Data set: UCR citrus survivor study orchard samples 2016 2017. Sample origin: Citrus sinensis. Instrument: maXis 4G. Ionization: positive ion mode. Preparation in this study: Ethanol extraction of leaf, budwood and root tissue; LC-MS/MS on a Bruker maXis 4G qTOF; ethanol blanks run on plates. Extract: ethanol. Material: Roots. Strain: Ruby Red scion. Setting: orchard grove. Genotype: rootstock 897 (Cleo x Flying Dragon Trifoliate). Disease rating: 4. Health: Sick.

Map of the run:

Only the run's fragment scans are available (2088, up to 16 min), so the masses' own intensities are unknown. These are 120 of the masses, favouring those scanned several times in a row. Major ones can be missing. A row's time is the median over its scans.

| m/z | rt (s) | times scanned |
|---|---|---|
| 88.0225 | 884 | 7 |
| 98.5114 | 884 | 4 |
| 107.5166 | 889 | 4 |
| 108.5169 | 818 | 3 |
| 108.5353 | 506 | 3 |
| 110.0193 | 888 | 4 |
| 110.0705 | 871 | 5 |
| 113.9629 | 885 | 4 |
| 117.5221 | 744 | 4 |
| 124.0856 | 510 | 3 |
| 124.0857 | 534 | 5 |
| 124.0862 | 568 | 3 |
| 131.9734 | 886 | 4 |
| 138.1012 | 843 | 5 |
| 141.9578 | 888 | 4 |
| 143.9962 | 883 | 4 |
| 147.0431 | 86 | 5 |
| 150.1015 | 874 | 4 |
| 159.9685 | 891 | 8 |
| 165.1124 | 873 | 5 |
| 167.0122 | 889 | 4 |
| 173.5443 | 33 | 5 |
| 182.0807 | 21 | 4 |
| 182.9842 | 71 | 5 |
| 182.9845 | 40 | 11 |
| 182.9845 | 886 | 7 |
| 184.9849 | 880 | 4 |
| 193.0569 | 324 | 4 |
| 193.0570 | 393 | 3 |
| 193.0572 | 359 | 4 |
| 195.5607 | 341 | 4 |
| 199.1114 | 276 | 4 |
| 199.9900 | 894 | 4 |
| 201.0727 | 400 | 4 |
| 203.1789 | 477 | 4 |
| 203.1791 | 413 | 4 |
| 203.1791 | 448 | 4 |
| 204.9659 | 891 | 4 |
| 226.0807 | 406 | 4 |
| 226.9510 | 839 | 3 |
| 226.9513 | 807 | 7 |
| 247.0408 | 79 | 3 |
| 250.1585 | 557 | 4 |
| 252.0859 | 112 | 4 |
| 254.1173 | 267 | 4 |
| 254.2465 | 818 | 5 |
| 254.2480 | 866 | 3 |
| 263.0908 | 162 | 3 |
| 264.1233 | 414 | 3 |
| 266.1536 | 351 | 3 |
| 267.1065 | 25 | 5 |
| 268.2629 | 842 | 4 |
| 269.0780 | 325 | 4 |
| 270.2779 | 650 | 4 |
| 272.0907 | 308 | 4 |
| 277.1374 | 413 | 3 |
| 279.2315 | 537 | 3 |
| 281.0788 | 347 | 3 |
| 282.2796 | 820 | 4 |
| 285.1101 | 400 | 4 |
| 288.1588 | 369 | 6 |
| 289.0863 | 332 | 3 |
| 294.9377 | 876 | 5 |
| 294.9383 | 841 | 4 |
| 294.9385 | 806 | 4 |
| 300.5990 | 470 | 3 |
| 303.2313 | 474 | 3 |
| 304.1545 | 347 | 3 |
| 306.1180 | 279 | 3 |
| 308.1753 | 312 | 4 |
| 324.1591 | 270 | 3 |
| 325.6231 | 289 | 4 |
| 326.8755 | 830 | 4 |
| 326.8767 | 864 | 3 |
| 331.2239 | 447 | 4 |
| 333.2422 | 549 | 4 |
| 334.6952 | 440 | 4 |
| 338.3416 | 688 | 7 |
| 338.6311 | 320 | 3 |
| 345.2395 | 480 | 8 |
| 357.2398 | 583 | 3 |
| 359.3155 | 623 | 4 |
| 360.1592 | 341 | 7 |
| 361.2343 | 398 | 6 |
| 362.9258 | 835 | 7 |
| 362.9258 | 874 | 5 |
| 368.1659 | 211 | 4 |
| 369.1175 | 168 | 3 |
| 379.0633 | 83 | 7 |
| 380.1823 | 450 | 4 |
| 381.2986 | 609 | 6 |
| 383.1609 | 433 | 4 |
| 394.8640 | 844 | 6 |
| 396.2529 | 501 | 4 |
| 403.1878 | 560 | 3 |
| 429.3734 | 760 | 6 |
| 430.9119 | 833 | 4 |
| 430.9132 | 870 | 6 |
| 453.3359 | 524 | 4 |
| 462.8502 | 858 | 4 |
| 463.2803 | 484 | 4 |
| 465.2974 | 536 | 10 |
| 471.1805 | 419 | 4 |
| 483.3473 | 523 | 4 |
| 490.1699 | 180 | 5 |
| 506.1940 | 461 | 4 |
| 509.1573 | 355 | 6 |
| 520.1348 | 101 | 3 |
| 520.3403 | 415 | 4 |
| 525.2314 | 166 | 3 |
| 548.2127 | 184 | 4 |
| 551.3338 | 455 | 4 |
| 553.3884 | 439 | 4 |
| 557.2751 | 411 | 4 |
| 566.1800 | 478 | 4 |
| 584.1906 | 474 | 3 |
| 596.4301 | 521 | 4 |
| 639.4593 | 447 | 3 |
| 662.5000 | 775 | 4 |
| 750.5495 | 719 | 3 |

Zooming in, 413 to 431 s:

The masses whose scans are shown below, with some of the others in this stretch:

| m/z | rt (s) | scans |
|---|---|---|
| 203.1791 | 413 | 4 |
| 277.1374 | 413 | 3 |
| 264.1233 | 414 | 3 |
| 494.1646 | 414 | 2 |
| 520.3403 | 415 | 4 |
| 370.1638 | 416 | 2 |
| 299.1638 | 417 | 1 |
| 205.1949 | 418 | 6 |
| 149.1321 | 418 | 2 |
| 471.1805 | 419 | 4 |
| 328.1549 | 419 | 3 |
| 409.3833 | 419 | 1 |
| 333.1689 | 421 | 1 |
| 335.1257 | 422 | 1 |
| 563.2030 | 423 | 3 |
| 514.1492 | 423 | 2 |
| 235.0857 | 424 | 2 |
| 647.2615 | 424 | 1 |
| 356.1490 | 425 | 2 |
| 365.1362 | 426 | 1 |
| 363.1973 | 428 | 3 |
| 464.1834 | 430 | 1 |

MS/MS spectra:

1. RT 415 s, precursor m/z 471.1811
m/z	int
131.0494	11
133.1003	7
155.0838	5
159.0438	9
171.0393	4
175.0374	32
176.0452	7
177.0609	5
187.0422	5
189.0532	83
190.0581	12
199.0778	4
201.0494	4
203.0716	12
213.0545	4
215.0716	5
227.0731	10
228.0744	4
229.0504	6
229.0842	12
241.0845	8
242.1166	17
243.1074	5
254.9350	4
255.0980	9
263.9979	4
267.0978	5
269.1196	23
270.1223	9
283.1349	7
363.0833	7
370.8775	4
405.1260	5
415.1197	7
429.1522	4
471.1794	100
Ion C29H27O6+, likely [M+H]+ of C29H26O6; structure open. A better scan would help confirm this. Confidence 0.84.
Peak assignments:
131.0494 C9H7O+
133.1003 C10H13+
155.0838 C12H11+
159.0438 C10H7O2+
175.0374 C10H7O3+
189.0532 C11H9O3+
203.0716 C12H11O3+
213.0545 C13H9O3+
215.0716 C13H11O3+
229.0504 C13H9O4+
229.0842 C14H13O3+
241.0845 C15H13O3+
283.1349 C18H19O3+
363.0833 C21H15O6+
415.1197 C25H19O6+ (loss of C4H8)
471.1794 C29H27O6+ precursor

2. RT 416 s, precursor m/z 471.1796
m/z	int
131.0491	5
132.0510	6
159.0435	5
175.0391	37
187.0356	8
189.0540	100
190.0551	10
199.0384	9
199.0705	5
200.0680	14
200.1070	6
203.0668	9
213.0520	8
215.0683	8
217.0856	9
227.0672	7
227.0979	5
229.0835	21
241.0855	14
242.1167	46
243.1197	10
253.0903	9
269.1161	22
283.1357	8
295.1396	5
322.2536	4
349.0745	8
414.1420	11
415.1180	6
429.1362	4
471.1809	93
Ion formula probably C29H27O6+. A better scan would help confirm this. Confidence 0.79.
Peak assignments:
131.0491 C9H7O+
159.0435 C10H7O2+
175.0391 C10H7O3+
189.0540 C11H9O3+
199.0384 C12H7O3+
215.0683 C13H11O3+
217.0856 C13H13O3+
229.0835 C14H13O3+
241.0855 C15H13O3+
269.1161 C17H17O3+
415.1180 C25H19O6+ (loss of C4H8)
429.1362 C26H21O6+ (loss of C3H6)
471.1809 C29H27O6+ precursor

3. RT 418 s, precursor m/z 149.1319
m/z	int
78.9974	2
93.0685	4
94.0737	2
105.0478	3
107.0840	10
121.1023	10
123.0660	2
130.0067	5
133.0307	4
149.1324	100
Composition C11H17+; not identified further. A better scan would help confirm this. Confidence 0.95.
Peak assignments:
93.0685 C7H9+ (loss of C4H8)
107.0840 C8H11+ (loss of C3H6)
121.1023 C9H13+ (loss of C2H4)
149.1324 C11H17+ precursor

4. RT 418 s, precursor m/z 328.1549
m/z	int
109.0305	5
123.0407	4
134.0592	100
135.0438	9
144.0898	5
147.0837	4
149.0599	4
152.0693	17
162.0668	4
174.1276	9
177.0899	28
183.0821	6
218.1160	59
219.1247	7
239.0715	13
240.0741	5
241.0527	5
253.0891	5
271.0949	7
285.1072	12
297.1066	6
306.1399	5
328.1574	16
Ion C19H22NO4+, likely [M+H]+ of C19H21NO4; structure open. Confidence 0.83.
Peak assignments:
134.0592 C8H8NO+
135.0438 C8H7O2+
149.0599 C9H9O2+
152.0693 C8H10NO2+
174.1276 C12H16N+
177.0899 C11H13O2+
218.1160 C13H16NO2+
239.0715 C15H11O3+ (loss of C4H11NO)
271.0949 C16H15O4+ (loss of C3H7N)
328.1574 C19H22NO4+ precursor

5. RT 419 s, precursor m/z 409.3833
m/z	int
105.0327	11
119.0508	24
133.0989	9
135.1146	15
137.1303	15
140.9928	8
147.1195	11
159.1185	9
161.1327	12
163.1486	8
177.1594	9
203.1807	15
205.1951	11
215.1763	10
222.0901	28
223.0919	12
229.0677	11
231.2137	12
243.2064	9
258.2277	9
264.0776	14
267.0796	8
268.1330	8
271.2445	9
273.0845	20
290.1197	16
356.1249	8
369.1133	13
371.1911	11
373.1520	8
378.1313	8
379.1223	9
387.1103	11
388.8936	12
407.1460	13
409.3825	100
Composition C30H49+; not identified further. A better scan would help confirm this. Some main peaks are unassigned, so the spectrum may be mixed.

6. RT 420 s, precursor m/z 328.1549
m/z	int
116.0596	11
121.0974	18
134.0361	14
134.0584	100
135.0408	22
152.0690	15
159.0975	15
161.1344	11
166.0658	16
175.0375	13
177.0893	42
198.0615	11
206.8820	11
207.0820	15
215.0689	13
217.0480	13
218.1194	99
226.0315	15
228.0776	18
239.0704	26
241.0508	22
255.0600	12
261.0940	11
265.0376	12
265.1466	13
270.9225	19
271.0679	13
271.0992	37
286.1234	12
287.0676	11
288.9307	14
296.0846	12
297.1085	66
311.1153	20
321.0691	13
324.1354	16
Ion C19H22NO4+, likely [M+H]+ of C19H21NO4; structure open.

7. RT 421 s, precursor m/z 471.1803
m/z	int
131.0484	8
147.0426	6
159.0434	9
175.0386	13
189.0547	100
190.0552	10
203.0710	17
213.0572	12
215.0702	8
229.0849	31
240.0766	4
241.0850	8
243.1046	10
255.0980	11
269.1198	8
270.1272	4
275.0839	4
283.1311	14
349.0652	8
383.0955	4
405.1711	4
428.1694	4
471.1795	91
Ion C29H27O6+, likely [M+H]+ of C29H26O6; structure open. Confidence 0.73. Class: Coumarins and derivatives.
Peak assignments:
131.0484 C9H7O+
147.0426 C9H7O2+
159.0434 C10H7O2+
175.0386 C10H7O3+
189.0547 C11H9O3+
203.0710 C12H11O3+
215.0702 C13H11O3+
229.0849 C14H13O3+
241.0850 C15H13O3+
283.1311 C18H19O3+
405.1711 C25H25O5+ (loss of C4H2O)
471.1795 C29H27O6+ precursor

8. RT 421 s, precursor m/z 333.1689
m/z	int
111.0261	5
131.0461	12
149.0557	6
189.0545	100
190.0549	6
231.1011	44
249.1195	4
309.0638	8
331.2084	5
Ion formula probably C19H25O5+. Another ion of the same compound would help confirm this. Confidence 0.75.
Peak assignments:
189.0545 C11H9O3+
231.1011 C14H15O3+

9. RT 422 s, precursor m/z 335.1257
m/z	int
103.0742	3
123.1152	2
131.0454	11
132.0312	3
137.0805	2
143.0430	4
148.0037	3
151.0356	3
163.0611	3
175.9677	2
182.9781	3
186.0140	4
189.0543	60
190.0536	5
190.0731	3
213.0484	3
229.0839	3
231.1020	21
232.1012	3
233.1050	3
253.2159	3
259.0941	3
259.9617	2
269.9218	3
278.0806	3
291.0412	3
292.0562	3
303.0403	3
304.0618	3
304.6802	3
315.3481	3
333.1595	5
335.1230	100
Ion formula probably C19H20NaO4+. Another ion of the same compound would help confirm this. Confidence 0.81.
Peak assignments:
103.0742 C5H11O2+
131.0454 C7H8NaO+
137.0805 C5H13O4+
151.0356 C6H8NaO3+
189.0543 C11H9O3+
231.1020 C14H15O3+
335.1230 C19H20NaO4+ precursor

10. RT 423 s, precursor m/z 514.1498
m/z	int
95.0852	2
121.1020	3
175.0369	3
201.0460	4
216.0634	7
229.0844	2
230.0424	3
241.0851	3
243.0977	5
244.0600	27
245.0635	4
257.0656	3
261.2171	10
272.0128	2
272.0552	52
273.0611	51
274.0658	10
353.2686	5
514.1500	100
Ion formula probably C29H24NO8+. Confidence 0.61.
Peak assignments:
95.0852 C7H11+
121.1020 C9H13+
229.0844 C14H13O3+
241.0851 C15H13O3+
244.0600 C13H10NO4+
257.0656 C11H13O7+
272.0552 C14H10NO5+
273.0611 C11H13O8+
514.1500 C29H24NO8+ precursor
Chance of each structure for C29H23NO8 [M+H]+:
COc1ccc2ccc(=O)oc2c1C=CC1(C)COc2c(ccc3c(=O)c4c(O)cc(O)cc4n(C)c23)O1 (in silico), p=0.12
not listed, p=0.88

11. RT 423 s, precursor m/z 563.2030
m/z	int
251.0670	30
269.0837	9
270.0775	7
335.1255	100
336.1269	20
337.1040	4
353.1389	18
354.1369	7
Ion C33H32NaO7+, likely [M+Na]+ of C33H32O7; structure open. Confidence 0.81.
Peak assignments:
251.0670 C14H12NaO3+
353.1389 C21H21O5+

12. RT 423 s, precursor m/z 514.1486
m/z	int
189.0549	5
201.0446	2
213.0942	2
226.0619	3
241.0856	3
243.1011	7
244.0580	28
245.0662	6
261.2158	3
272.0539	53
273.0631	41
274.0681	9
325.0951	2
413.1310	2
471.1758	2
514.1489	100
Ion formula probably C29H24NO8+. Confidence 0.61.
Peak assignments:
189.0549 C11H9O3+
241.0856 C15H13O3+
243.1011 C15H15O3+
245.0662 C10H13O7+
272.0539 C14H10NO5+
514.1489 C29H24NO8+ precursor
Chance of each structure for C29H23NO8 [M+H]+:
COc1ccc2ccc(=O)oc2c1C=CC1(C)COc2c(ccc3c(=O)c4c(O)cc(O)cc4n(C)c23)O1 (in silico), p=0.12
not listed, p=0.88

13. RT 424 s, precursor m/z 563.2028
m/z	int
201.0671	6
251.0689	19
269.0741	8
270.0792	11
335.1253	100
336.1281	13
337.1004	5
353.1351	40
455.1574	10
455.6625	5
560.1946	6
Ion C33H32NaO7+, likely [M+Na]+ of C33H32O7; structure open. Confidence 0.81.
Peak assignments:
455.1574 C30H24NaO3+

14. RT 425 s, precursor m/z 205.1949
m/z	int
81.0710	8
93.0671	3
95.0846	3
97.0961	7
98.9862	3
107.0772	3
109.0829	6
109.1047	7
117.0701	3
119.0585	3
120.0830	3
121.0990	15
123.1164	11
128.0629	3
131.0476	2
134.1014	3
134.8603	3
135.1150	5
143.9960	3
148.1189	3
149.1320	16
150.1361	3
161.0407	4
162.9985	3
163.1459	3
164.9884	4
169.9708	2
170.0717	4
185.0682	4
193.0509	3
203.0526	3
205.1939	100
Composition C15H25+; not identified further.

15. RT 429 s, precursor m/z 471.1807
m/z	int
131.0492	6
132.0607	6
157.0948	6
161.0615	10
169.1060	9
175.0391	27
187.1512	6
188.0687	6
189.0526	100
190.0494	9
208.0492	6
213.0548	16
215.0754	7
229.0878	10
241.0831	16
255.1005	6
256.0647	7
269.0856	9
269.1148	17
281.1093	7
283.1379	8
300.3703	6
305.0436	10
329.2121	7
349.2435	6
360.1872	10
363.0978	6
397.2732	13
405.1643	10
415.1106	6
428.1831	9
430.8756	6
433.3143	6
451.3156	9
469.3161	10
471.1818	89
Ion formula probably C29H27O6+. Some main peaks are unassigned, so the spectrum may be mixed.

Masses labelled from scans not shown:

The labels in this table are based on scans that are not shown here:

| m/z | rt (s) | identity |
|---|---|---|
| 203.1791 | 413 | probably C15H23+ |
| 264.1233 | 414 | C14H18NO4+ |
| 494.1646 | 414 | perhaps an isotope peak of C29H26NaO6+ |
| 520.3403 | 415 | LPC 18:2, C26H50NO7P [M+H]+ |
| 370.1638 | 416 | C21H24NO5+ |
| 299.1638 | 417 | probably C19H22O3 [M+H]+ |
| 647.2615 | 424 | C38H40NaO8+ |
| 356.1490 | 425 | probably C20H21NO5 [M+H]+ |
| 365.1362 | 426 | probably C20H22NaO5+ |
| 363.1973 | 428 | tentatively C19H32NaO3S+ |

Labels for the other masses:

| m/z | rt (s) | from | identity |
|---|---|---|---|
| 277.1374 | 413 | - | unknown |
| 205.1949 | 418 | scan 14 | probably C15H25+ |
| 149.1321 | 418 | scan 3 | probably C11H17+ |
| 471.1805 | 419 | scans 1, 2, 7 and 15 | probably C29H26O6 [M+H]+ |
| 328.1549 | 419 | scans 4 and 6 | probably C19H21NO4 [M+H]+ |
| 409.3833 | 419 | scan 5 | probably C30H49+ (the spectrum may be mixed) |
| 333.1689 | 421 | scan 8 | tentatively C19H25O5+ |
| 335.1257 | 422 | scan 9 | tentatively C19H20NaO4+ |
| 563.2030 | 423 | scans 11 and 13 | probably C33H32O7 [M+Na]+ |
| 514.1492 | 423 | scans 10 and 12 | tentatively C29H24NO8+ |
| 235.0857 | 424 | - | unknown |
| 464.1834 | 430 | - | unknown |